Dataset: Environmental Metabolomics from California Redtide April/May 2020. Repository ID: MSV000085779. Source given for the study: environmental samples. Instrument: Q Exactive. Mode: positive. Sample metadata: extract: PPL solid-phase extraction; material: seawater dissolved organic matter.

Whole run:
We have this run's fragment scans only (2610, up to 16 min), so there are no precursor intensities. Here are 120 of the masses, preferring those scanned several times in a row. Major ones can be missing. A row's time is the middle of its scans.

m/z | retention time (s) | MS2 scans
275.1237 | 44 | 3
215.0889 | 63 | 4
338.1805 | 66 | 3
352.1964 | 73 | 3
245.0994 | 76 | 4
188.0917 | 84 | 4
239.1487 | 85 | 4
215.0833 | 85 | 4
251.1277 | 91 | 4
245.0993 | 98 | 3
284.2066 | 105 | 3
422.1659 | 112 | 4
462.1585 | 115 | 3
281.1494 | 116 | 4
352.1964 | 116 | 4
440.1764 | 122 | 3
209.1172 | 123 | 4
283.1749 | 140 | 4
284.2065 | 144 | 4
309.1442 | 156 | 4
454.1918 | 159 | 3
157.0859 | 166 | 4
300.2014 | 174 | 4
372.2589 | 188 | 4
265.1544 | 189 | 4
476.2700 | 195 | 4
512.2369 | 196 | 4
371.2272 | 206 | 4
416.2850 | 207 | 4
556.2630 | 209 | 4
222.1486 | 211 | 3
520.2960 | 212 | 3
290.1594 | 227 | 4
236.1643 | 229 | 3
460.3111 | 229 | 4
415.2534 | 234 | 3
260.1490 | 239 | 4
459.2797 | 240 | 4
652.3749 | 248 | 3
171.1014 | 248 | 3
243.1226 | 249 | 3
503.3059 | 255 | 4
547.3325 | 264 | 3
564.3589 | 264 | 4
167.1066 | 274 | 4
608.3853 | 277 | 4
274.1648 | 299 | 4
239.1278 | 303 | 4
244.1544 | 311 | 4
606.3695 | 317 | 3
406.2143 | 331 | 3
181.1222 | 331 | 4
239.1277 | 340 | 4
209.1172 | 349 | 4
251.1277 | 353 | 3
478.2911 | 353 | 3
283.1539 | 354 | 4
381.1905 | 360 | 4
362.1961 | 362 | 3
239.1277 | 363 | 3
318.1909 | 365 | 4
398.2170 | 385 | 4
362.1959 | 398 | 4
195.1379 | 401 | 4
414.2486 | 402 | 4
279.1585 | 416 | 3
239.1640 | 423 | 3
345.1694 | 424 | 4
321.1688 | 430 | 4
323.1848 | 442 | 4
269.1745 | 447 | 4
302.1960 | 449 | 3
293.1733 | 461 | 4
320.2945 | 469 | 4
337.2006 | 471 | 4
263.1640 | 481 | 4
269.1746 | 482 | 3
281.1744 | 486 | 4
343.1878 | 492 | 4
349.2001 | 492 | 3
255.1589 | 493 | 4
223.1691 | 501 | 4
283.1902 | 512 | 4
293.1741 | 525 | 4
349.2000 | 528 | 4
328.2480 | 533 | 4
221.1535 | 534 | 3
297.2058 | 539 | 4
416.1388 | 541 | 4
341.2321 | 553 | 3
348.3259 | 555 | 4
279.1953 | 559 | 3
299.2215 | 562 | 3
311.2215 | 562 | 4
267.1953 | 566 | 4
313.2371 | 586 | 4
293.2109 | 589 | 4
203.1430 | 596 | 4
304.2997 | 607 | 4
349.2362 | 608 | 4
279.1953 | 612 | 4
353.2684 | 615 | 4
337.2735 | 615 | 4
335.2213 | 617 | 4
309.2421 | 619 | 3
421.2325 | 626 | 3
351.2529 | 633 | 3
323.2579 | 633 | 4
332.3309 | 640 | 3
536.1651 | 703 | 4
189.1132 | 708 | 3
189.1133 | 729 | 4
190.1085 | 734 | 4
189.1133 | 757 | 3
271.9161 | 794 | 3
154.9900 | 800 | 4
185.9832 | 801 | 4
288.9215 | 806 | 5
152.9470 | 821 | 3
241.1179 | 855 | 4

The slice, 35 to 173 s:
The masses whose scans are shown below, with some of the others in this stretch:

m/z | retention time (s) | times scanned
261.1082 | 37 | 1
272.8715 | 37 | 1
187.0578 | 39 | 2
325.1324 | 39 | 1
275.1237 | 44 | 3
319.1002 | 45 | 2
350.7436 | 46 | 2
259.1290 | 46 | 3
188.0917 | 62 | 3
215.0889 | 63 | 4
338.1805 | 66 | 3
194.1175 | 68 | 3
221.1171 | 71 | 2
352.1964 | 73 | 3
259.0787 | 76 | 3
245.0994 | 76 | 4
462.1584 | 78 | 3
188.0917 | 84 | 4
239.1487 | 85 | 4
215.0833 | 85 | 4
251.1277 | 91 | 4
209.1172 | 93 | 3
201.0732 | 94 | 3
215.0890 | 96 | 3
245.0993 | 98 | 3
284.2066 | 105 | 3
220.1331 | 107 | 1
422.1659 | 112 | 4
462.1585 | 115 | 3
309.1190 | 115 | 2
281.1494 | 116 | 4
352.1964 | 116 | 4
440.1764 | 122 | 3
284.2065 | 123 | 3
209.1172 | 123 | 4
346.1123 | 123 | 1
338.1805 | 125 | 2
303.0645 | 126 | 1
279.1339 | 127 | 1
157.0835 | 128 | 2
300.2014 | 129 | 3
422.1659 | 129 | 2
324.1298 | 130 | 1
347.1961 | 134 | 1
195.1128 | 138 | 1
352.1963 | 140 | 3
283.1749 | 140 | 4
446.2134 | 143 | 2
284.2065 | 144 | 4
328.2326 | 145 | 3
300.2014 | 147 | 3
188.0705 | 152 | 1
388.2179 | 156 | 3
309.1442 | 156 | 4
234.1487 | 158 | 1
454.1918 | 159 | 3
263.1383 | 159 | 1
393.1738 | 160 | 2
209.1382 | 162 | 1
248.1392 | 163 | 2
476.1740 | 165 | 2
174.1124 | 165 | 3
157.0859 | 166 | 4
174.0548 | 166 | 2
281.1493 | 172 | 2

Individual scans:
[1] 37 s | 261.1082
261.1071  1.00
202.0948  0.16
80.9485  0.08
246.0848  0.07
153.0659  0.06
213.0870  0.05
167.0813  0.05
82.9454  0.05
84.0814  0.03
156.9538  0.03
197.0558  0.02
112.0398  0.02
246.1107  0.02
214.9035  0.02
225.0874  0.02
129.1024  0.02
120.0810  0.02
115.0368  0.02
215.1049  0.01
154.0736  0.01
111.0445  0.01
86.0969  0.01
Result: Losses from the precursor: 2 H2O to 225.0874. Low-mass fragments fit 153.0659 C7H9N2O2+, 129.1024 C6H13N2O+, 112.0398 C5H6NO2+, 111.0445 C6H7O2+, 86.0969 C5H12N+, 84.0814 C5H10N+. Possible markers: 84.0814 (lysine or pipecolate immonium). Formula: undetermined. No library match.

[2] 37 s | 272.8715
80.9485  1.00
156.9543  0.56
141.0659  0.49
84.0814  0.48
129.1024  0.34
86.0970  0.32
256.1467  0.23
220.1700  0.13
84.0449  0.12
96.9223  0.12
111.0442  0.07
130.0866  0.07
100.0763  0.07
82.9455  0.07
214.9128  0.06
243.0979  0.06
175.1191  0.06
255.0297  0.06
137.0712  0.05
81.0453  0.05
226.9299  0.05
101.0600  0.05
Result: Formula: undetermined. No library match.

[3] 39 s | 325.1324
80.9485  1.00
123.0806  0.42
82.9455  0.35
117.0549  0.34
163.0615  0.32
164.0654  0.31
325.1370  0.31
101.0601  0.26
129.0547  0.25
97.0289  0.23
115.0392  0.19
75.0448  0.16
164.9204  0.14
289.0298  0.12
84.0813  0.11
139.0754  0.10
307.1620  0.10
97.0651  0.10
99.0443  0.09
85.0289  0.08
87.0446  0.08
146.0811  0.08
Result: Low-mass fragments fit 163.0615 C7H7N4O+, 146.0811 C6H12NO3+, 129.0547 C6H9O3+, 117.0549 C5H9O3+, 115.0392 C5H7O3+, 101.0601 C5H9O2+, 99.0443 C5H7O2+, 97.0651 C6H9O+, 97.0289 C5H5O2+, 87.0446 C4H7O2+, 85.0289 C4H5O2+, 84.0813 C5H10N+, 75.0448 C3H7O2+. Formula: undetermined. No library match.

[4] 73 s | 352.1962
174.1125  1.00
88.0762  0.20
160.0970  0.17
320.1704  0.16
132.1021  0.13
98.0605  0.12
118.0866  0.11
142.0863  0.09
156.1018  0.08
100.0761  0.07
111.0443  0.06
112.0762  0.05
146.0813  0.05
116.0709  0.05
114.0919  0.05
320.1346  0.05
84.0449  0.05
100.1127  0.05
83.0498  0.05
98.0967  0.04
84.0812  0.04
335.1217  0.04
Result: Ion C15H30NO8+, likely [M+H]+ of C15H29NO8; structure open. (p = 0.75).
Peak assignments:
m/z 83.0498 C5H7O+
m/z 84.0449 C4H6NO+
m/z 84.0812 C5H10N+
m/z 88.0762 C4H10NO+
m/z 98.0605 C5H8NO+
m/z 98.0967 C6H12N+
m/z 100.0761 C5H10NO+
m/z 100.1127 C6H14N+
m/z 111.0443 C6H7O2+
m/z 112.0762 C6H10NO+
m/z 114.0919 C6H12NO+
m/z 116.0709 C5H10NO2+
m/z 118.0866 C5H12NO2+
m/z 132.1021 C6H14NO2+
m/z 142.0863 C7H12NO2+
m/z 146.0813 C6H12NO3+
m/z 156.1018 C8H14NO2+
m/z 160.0970 C7H14NO3+
m/z 174.1125 C8H16NO3+
m/z 320.1704 C14H26NO7+ (CH4O lost)

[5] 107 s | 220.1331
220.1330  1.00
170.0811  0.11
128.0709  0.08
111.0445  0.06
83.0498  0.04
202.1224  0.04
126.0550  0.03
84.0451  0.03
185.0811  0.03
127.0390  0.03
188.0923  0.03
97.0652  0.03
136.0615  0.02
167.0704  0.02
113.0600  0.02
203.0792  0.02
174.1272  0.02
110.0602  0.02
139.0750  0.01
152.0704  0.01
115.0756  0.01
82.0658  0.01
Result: Ion C13H18NO2+, likely [M+H]+ of C13H17NO2; structure open. (p = 0.77).
Peak assignments:
m/z 82.0658 C5H8N+
m/z 83.0498 C5H7O+
m/z 84.0451 C4H6NO+
m/z 97.0652 C6H9O+
m/z 110.0602 C6H8NO+
m/z 111.0445 C6H7O2+
m/z 113.0600 C6H9O2+
m/z 115.0756 C6H11O2+
m/z 126.0550 C6H8NO2+ (C7H10 lost)
m/z 128.0709 C6H10NO2+ (C7H8 lost)
m/z 139.0750 C8H11O2+ (C5H7N lost)
m/z 152.0704 C8H10NO2+ (C5H8 lost)
m/z 202.1224 C13H16NO+ (H2O lost)
m/z 220.1330 precursor

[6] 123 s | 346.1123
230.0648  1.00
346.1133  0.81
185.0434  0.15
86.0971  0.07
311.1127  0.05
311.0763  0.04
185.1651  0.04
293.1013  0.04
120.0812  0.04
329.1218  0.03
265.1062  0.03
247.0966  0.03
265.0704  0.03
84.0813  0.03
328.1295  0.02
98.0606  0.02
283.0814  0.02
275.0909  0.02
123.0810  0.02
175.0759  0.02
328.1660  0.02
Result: Ion C13H17N5NaO5+, likely [M+Na]+ of C13H17N5O5; structure open. Another ion of the same compound would help confirm this. (p = 0.72).
Peak assignments:
m/z 86.0971 C5H12N+
m/z 230.0648 C8H9N5NaO2+
m/z 346.1133 precursor

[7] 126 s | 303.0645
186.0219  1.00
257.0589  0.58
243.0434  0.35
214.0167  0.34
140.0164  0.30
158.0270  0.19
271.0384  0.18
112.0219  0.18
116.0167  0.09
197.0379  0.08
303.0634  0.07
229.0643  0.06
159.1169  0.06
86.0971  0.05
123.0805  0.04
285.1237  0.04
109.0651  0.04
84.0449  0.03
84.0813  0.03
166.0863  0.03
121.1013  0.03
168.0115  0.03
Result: Ion C11H15N2O6S+, likely [M+H]+ of C11H14N2O6S; structure open. (p = 0.96).
Peak assignments:
m/z 86.0971 C5H12N+
m/z 112.0219 C5H6NS+
m/z 116.0167 C4H6NOS+
m/z 140.0164 C6H6NOS+
m/z 158.0270 C6H8NO2S+
m/z 186.0219 C7H8NO3S+
m/z 197.0379 C8H9N2O2S+
m/z 214.0167 C8H8NO4S+ (C3H7NO2 lost)
m/z 229.0643 C9H13N2O3S+ (C2H2O3 lost)
m/z 243.0434 C9H11N2O4S+ (C2H4O2 lost)
m/z 257.0589 C10H13N2O4S+ (CH2O2 lost)
m/z 271.0384 C10H11N2O5S+ (CH4O lost)
m/z 303.0634 precursor

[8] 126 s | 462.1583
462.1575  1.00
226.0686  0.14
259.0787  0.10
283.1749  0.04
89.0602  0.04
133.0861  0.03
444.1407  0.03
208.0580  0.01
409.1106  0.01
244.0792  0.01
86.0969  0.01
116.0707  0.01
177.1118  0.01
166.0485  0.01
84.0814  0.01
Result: Ion C17H29NNaO12+, likely [M+Na]+ of C17H29NO12; structure open. (p = 0.99). Class: Organooxygen compounds.
Peak assignments:
m/z 84.0814 C5H10N+
m/z 86.0969 C5H12N+
m/z 89.0602 C4H9O2+
m/z 116.0707 C5H10NO2+
m/z 166.0485 C6H9NNaO3+
m/z 177.1118 C8H17O4+
m/z 208.0580 C8H11NNaO4+
m/z 226.0686 C8H13NNaO5+
m/z 244.0792 C8H15NNaO6+
m/z 259.0787 C9H16NaO7+
m/z 462.1575 precursor

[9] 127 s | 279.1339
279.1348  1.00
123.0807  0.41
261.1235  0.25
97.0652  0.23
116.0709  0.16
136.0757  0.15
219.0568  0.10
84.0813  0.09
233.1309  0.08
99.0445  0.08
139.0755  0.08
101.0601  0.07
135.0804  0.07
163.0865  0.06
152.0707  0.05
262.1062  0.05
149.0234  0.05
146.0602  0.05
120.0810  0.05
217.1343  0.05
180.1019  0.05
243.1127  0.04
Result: Ion C14H19N2O4+, likely [M+H]+ of C14H18N2O4; structure open. (p = 0.82).
Peak assignments:
m/z 84.0813 C5H10N+
m/z 97.0652 C6H9O+
m/z 99.0445 C5H7O2+
m/z 101.0601 C5H9O2+
m/z 116.0709 C5H10NO2+
m/z 120.0810 C8H10N+
m/z 136.0757 C8H10NO+
m/z 139.0755 C8H11O2+
m/z 146.0602 C9H8NO+
m/z 149.0234 C8H5O3+
m/z 152.0707 C8H10NO2+
m/z 163.0865 C9H11N2O+
m/z 180.1019 C10H14NO2+ (C4H5NO2 lost)
m/z 217.1343 C13H17N2O+ (CH2O3 lost)
m/z 243.1127 C14H15N2O2+ (2 H2O lost)
m/z 261.1235 C14H17N2O3+ (H2O lost)
m/z 279.1348 precursor

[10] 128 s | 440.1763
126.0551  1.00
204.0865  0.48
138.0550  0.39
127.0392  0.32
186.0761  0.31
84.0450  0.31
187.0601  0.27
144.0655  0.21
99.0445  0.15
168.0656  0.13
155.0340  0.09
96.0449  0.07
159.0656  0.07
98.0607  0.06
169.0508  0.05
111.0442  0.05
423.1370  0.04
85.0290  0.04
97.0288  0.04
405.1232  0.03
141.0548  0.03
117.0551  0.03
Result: Ion C17H30NO12+, likely [M+H]+ of C17H29NO12; structure open. (p = 0.97).
Peak assignments:
m/z 84.0450 C4H6NO+
m/z 85.0290 C4H5O2+
m/z 96.0449 C5H6NO+
m/z 97.0288 C5H5O2+
m/z 98.0607 C5H8NO+
m/z 99.0445 C5H7O2+
m/z 111.0442 C6H7O2+
m/z 126.0551 C6H8NO2+
m/z 127.0392 C6H7O3+
m/z 138.0550 C7H8NO2+
m/z 144.0655 C6H10NO3+
m/z 155.0340 C7H7O4+
m/z 159.0656 C7H11O4+
m/z 168.0656 C8H10NO3+
m/z 169.0508 C8H9O4+
m/z 186.0761 C8H12NO4+
m/z 187.0601 C8H11O5+
m/z 204.0865 C8H14NO5+

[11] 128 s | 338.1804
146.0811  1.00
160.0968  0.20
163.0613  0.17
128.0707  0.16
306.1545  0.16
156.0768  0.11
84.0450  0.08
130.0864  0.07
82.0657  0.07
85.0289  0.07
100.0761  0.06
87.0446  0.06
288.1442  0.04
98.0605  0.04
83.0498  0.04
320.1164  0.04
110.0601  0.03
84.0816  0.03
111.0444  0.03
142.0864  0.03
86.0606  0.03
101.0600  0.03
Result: Ion C14H28NO8+, likely [M+H]+ of C14H27NO8; structure open. (p = 0.95). Class: Organooxygen compounds.
Peak assignments:
m/z 82.0657 C5H8N+
m/z 84.0450 C4H6NO+
m/z 85.0289 C4H5O2+
m/z 87.0446 C4H7O2+
m/z 98.0605 C5H8NO+
m/z 100.0761 C5H10NO+
m/z 128.0707 C6H10NO2+
m/z 130.0864 C6H12NO2+
m/z 146.0811 C6H12NO3+
m/z 160.0968 C7H14NO3+
m/z 163.0613 C6H11O5+
m/z 288.1442 C13H22NO6+

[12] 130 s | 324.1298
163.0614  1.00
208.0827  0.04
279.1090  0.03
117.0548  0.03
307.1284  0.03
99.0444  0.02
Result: Ion C13H18N5O5+, likely [M+H]+ of C13H17N5O5; structure open. (p = 0.87). Class: Purine nucleosides.
Peak assignments:
m/z 208.0827 C8H10N5O2+

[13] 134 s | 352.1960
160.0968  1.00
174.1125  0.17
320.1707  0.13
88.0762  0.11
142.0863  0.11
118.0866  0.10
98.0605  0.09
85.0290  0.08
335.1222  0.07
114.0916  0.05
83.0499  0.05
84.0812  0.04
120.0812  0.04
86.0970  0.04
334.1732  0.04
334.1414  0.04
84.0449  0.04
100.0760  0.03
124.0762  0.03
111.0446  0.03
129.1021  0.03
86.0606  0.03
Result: Ion C15H30NO8+, likely [M+H]+ of C15H29NO8; structure open. (p = 0.96).
Peak assignments:
m/z 83.0499 C5H7O+
m/z 84.0812 C5H10N+
m/z 85.0290 C4H5O2+
m/z 86.0970 C5H12N+
m/z 88.0762 C4H10NO+
m/z 98.0605 C5H8NO+
m/z 114.0916 C6H12NO+
m/z 118.0866 C5H12NO2+
m/z 120.0812 C8H10N+
m/z 142.0863 C7H12NO2+
m/z 160.0968 C7H14NO3+
m/z 174.1125 C8H16NO3+
m/z 320.1707 C14H26NO7+ (CH4O lost)

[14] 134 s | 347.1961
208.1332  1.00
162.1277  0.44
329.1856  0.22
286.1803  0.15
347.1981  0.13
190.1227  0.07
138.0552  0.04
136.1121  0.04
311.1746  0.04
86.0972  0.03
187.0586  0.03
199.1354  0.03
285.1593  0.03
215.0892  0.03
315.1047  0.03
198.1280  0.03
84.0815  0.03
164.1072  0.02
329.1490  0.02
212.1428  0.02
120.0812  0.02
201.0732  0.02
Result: Ion C19H27N2O4+, likely [M+H]+ of C19H26N2O4; structure open. (p = 0.76).
Peak assignments:
m/z 138.0552 C7H8NO2+
m/z 162.1277 C11H16N+
m/z 190.1227 C12H16NO+
m/z 208.1332 C12H18NO2+
m/z 286.1803 C18H24NO2+ (CH3NO2 lost)
m/z 347.1981 precursor

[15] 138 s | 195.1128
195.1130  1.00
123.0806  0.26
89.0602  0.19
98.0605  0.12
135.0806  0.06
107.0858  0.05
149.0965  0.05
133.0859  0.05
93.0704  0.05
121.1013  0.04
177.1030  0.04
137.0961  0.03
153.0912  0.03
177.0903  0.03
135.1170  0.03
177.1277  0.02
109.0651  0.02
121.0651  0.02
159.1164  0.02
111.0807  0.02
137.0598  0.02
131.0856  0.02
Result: Ion formula C10H15N2O2+; adduct and structure open. (p = 0.96).
Peak assignments:
m/z 93.0704 C7H9+
m/z 98.0605 C5H8NO+ (C5H7NO lost)
m/z 107.0858 C8H11+ (C2H4N2O2 lost)
m/z 109.0651 C7H9O+ (C3H6N2O lost)
m/z 111.0807 C7H11O+ (C3H4N2O lost)
m/z 121.0651 C8H9O+ (C2H6N2O lost)
m/z 137.0598 C8H9O2+ (C2H6N2 lost)
m/z 153.0912 C9H13O2+ (CH2N2 lost)
m/z 177.1030 C10H13N2O+ (H2O lost)
m/z 195.1130 precursor

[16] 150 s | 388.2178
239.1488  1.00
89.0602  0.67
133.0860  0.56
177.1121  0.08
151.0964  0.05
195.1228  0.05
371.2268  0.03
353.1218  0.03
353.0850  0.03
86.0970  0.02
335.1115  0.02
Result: Ion C15H34NO10+, likely [M+NH4]+ of C15H30O10; structure open. (p = 0.94).
Peak assignments:
m/z 89.0602 C4H9O2+
m/z 151.0964 C6H15O4+
m/z 177.1121 C8H17O4+
m/z 195.1228 C8H19O5+
m/z 239.1488 C10H23O6+

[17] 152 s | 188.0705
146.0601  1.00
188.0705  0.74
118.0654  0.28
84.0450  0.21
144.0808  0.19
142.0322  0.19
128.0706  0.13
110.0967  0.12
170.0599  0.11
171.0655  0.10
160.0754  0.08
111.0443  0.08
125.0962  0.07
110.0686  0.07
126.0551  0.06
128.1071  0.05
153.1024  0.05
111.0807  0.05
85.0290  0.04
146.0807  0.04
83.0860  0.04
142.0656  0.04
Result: Ion formula C11H10NO2+; adduct and structure open. (p = 1.00).
Peak assignments:
m/z 84.0450 C4H6NO+
m/z 85.0290 C4H5O2+
m/z 111.0443 C6H7O2+ (C5H3N lost)
m/z 118.0654 C8H8N+ (C3H2O2 lost)
m/z 142.0656 C10H8N+ (CH2O2 lost)
m/z 144.0808 C10H10N+ (CO2 lost)
m/z 146.0601 C9H8NO+ (C2H2O lost)
m/z 160.0754 C10H10NO+ (CO lost)
m/z 170.0599 C11H8NO+ (H2O lost)
m/z 188.0705 precursor

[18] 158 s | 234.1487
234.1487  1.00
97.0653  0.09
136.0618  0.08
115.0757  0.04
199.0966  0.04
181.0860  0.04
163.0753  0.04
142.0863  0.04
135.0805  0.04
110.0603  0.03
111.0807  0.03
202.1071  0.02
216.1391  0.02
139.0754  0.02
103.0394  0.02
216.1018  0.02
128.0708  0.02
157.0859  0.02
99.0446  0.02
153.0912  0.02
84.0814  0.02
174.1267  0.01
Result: Best ion formula, uncertain: C14H20NO2+. (p = 0.52).
Peak assignments:
m/z 84.0814 C5H10N+
m/z 97.0653 C6H9O+
m/z 99.0446 C5H7O2+
m/z 110.0603 C6H8NO+
m/z 111.0807 C7H11O+
m/z 115.0757 C6H11O2+
m/z 128.0708 C6H10NO2+
m/z 139.0754 C8H11O2+ (C6H9N lost)
m/z 142.0863 C7H12NO2+ (C7H8 lost)
m/z 153.0912 C9H13O2+ (C5H7N lost)
m/z 163.0753 C10H11O2+ (C4H9N lost)
m/z 216.1391 C14H18NO+ (H2O lost)
m/z 234.1487 precursor

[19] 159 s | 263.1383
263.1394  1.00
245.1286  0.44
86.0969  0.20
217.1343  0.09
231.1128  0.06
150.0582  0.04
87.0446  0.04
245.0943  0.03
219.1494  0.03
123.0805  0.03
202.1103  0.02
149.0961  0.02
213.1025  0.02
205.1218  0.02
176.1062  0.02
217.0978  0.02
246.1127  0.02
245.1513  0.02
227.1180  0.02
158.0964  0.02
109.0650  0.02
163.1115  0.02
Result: Best ion formula, uncertain: C14H19N2O3+. (p = 0.90).
Peak assignments:
m/z 86.0969 C5H12N+
m/z 87.0446 C4H7O2+
m/z 149.0961 C10H13O+
m/z 213.1025 C13H13N2O+
m/z 217.1343 C13H17N2O+ (CH2O2 lost)
m/z 219.1494 C13H19N2O+ (CO2 lost)
m/z 231.1128 C13H15N2O2+ (CH4O lost)
m/z 245.1286 C14H17N2O2+ (H2O lost)
m/z 263.1394 precursor

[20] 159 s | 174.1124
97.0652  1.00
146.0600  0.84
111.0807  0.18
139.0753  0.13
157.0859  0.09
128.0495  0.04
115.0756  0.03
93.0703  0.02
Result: Ion C8H16NO3+, likely [M+NH4]+ of C8H12O3; structure open. (p = 0.94).
Peak assignments:
m/z 97.0652 C6H9O+ (C2H7NO2 lost)
m/z 111.0807 C7H11O+ (CH5NO2 lost)
m/z 139.0753 C8H11O2+ (H2O + NH3 lost)
m/z 157.0859 C8H13O3+ (NH3 lost)

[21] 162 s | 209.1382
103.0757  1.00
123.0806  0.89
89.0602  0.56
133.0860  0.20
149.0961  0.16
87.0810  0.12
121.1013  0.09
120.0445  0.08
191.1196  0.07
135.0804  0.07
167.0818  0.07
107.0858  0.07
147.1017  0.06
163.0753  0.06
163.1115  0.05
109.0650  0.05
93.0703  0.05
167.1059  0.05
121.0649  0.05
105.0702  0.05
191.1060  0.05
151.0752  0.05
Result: Ion C9H21O5+, likely [M+H]+ of C9H20O5; structure open. (p = 0.97).
Peak assignments:
m/z 87.0810 C5H11O+
m/z 89.0602 C4H9O2+
m/z 93.0703 C7H9+
m/z 103.0757 C5H11O2+
m/z 105.0702 C8H9+
m/z 107.0858 C8H11+
m/z 109.0650 C7H9O+
m/z 121.0649 C8H9O+
m/z 147.1017 C7H15O3+ (C2H6O2 lost)
Candidates for C9H20O5 [M+H]+, with the chance of each:
COCCOCCOCCOCCO 30%
not listed 70%

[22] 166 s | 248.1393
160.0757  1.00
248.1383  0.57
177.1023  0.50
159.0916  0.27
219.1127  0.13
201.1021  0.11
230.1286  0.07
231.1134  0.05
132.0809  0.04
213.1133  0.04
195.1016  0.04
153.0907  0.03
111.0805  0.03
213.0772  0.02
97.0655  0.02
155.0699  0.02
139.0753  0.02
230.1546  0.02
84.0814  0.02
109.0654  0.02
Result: [M+H]+ of C13H17N3O2; best candidate, uncertain: 3-amino-N-[2-(5-hydroxy-1H-indol-3-yl)ethyl]propanamide, NCCC(=O)NCCc1c[nH]c2ccc(O)cc12. (p = 0.67). Class: Indoles and derivatives.
Peak assignments:
m/z 132.0809 C9H10N+
m/z 159.0916 C10H11N2+ (C3H7NO2 lost)
m/z 160.0757 C10H10NO+ (C3H8N2O lost)
m/z 177.1023 C10H13N2O+ (C3H5NO lost)
m/z 201.1021 C12H13N2O+ (CH5NO lost)
m/z 219.1127 C12H15N2O2+ (CH3N lost)
m/z 230.1286 C13H16N3O+ (H2O lost)
m/z 231.1134 C13H15N2O2+ (NH3 lost)
m/z 248.1383 precursor
Candidates for C13H17N3O2 [M+H]+, with the chance of each:
3-amino-N-[2-(5-hydroxy-1H-indol-3-yl)ethyl]propanamide, NCCC(=O)NCCc1c[nH]c2ccc(O)cc12 67%
not listed 33%

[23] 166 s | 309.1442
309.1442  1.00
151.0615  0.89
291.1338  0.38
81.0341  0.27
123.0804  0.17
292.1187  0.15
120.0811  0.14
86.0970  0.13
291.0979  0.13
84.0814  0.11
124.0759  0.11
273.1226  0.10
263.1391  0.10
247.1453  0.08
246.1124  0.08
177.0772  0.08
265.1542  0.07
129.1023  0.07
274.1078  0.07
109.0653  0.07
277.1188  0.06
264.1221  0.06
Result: Ion formula C15H21N2O5+; adduct and structure open. A better scan would help confirm this. (p = 0.97).
Peak assignments:
m/z 81.0341 C5H5O+
m/z 84.0814 C5H10N+
m/z 86.0970 C5H12N+
m/z 109.0653 C7H9O+
m/z 120.0811 C8H10N+
m/z 124.0759 C7H10NO+
m/z 129.1023 C6H13N2O+
m/z 151.0615 C5H11O5+
m/z 177.0772 C7H13O5+
m/z 246.1124 C14H16NO3+ (CH5NO2 lost)
m/z 247.1453 C14H19N2O2+ (CH2O3 lost)
m/z 263.1391 C14H19N2O3+ (CH2O2 lost)
m/z 274.1078 C15H16NO4+ (H2O + NH3 lost)
m/z 277.1188 C14H17N2O4+ (CH4O lost)
m/z 292.1187 C15H18NO5+ (NH3 lost)
m/z 309.1442 precursor

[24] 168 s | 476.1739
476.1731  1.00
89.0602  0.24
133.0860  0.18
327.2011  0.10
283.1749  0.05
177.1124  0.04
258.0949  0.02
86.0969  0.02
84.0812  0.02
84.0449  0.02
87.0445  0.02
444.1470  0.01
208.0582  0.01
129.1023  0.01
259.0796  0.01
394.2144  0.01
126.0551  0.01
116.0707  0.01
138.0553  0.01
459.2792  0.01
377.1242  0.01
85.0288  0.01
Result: Ion C18H31NNaO12+, likely [M+Na]+ of C18H31NO12; structure open. Another ion of the same compound would help confirm this. (p = 0.92).
Peak assignments:
m/z 84.0449 C4H6NO+
m/z 84.0812 C5H10N+
m/z 86.0969 C5H12N+
m/z 87.0445 C4H7O2+
m/z 89.0602 C4H9O2+
m/z 116.0707 C5H10NO2+
m/z 126.0551 C6H8NO2+
m/z 138.0553 C7H8NO2+
m/z 177.1124 C8H17O4+
m/z 208.0582 C8H11NNaO4+
m/z 258.0949 C9H17NNaO6+
m/z 259.0796 C9H16NaO7+
m/z 476.1731 precursor

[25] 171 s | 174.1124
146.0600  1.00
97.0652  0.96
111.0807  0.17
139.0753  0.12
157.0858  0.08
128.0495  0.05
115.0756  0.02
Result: Ion C8H16NO3+, likely [M+NH4]+ of C8H12O3; structure open. (p = 0.94).
Peak assignments:
m/z 97.0652 C6H9O+ (C2H7NO2 lost)
m/z 111.0807 C7H11O+ (CH5NO2 lost)
m/z 139.0753 C8H11O2+ (H2O + NH3 lost)
m/z 157.0858 C8H13O3+ (NH3 lost)

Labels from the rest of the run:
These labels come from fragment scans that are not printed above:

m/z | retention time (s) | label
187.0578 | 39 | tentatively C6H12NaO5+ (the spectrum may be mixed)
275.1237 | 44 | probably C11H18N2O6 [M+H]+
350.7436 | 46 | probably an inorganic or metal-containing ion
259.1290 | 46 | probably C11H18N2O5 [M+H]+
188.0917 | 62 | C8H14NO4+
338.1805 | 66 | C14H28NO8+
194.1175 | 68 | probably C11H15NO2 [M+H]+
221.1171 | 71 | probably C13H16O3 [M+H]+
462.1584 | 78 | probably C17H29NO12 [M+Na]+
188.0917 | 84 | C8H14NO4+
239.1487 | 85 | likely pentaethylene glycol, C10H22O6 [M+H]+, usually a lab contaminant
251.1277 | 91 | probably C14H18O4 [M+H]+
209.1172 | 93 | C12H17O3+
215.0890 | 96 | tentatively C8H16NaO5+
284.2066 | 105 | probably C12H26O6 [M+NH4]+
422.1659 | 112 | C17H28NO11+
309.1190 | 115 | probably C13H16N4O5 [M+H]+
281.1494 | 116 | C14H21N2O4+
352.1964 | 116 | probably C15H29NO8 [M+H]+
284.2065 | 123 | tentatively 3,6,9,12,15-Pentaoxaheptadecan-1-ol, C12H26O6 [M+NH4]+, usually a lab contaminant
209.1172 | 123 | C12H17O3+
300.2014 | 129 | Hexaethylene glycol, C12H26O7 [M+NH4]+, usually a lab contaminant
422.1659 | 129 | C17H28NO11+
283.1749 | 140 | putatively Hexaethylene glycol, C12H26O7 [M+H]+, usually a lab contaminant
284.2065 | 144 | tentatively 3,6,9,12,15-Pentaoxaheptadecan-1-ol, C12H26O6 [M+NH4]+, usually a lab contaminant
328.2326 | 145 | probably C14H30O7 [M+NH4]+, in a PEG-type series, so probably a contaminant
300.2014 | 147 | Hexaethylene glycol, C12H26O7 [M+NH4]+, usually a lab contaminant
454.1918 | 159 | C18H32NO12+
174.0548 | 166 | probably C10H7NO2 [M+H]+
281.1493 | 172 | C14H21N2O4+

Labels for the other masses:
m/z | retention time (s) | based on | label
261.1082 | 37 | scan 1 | unknown
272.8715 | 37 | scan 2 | unknown
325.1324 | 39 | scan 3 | unknown
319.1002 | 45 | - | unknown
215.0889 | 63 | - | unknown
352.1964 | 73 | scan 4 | probably C15H29NO8 [M+H]+
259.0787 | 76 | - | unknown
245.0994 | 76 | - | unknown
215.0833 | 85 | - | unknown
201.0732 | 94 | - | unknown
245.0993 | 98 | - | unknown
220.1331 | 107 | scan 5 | probably C13H17NO2 [M+H]+
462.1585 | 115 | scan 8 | probably C17H29NO12 [M+Na]+
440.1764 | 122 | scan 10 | probably C17H29NO12 [M+H]+
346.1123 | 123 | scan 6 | probably C13H17N5O5 [M+Na]+
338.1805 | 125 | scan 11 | probably C14H27NO8 [M+H]+
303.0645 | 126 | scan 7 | probably C11H14N2O6S [M+H]+
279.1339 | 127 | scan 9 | probably C14H18N2O4 [M+H]+
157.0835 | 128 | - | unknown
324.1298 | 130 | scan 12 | probably C13H17N5O5 [M+H]+
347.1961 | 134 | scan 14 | probably C19H26N2O4 [M+H]+
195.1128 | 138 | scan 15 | C10H15N2O2+
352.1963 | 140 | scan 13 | probably C15H29NO8 [M+H]+
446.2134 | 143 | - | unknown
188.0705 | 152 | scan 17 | C11H10NO2+
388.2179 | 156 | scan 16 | probably C15H30O10 [M+NH4]+
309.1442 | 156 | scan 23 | probably C15H21N2O5+
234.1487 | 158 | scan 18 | tentatively C14H20NO2+
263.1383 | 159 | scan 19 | tentatively C14H19N2O3+
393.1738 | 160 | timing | probably [M+Na]+ of the molecule that gives 388.2179 (C15H30O10)
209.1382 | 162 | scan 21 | probably C9H20O5 [M+H]+
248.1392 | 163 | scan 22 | tentatively 3-amino-N-[2-(5-hydroxy-1H-indol-3-yl)ethyl]propanamide, C13H17N3O2 [M+H]+
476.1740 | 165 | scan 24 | probably C18H31NO12 [M+Na]+
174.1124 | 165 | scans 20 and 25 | probably C8H12O3 [M+NH4]+
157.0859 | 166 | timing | probably [M+H]+ of the molecule that gives 174.1124 (C8H12O3)

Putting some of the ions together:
- At 156 s, 2 masses probably come from one molecule, C15H30O10: 388.2179 [M+NH4]+ and 393.1738 [M+Na]+.
- At 165 s, 2 masses probably come from one molecule, C8H12O3: 174.1124 [M+NH4]+ and 157.0859 [M+H]+.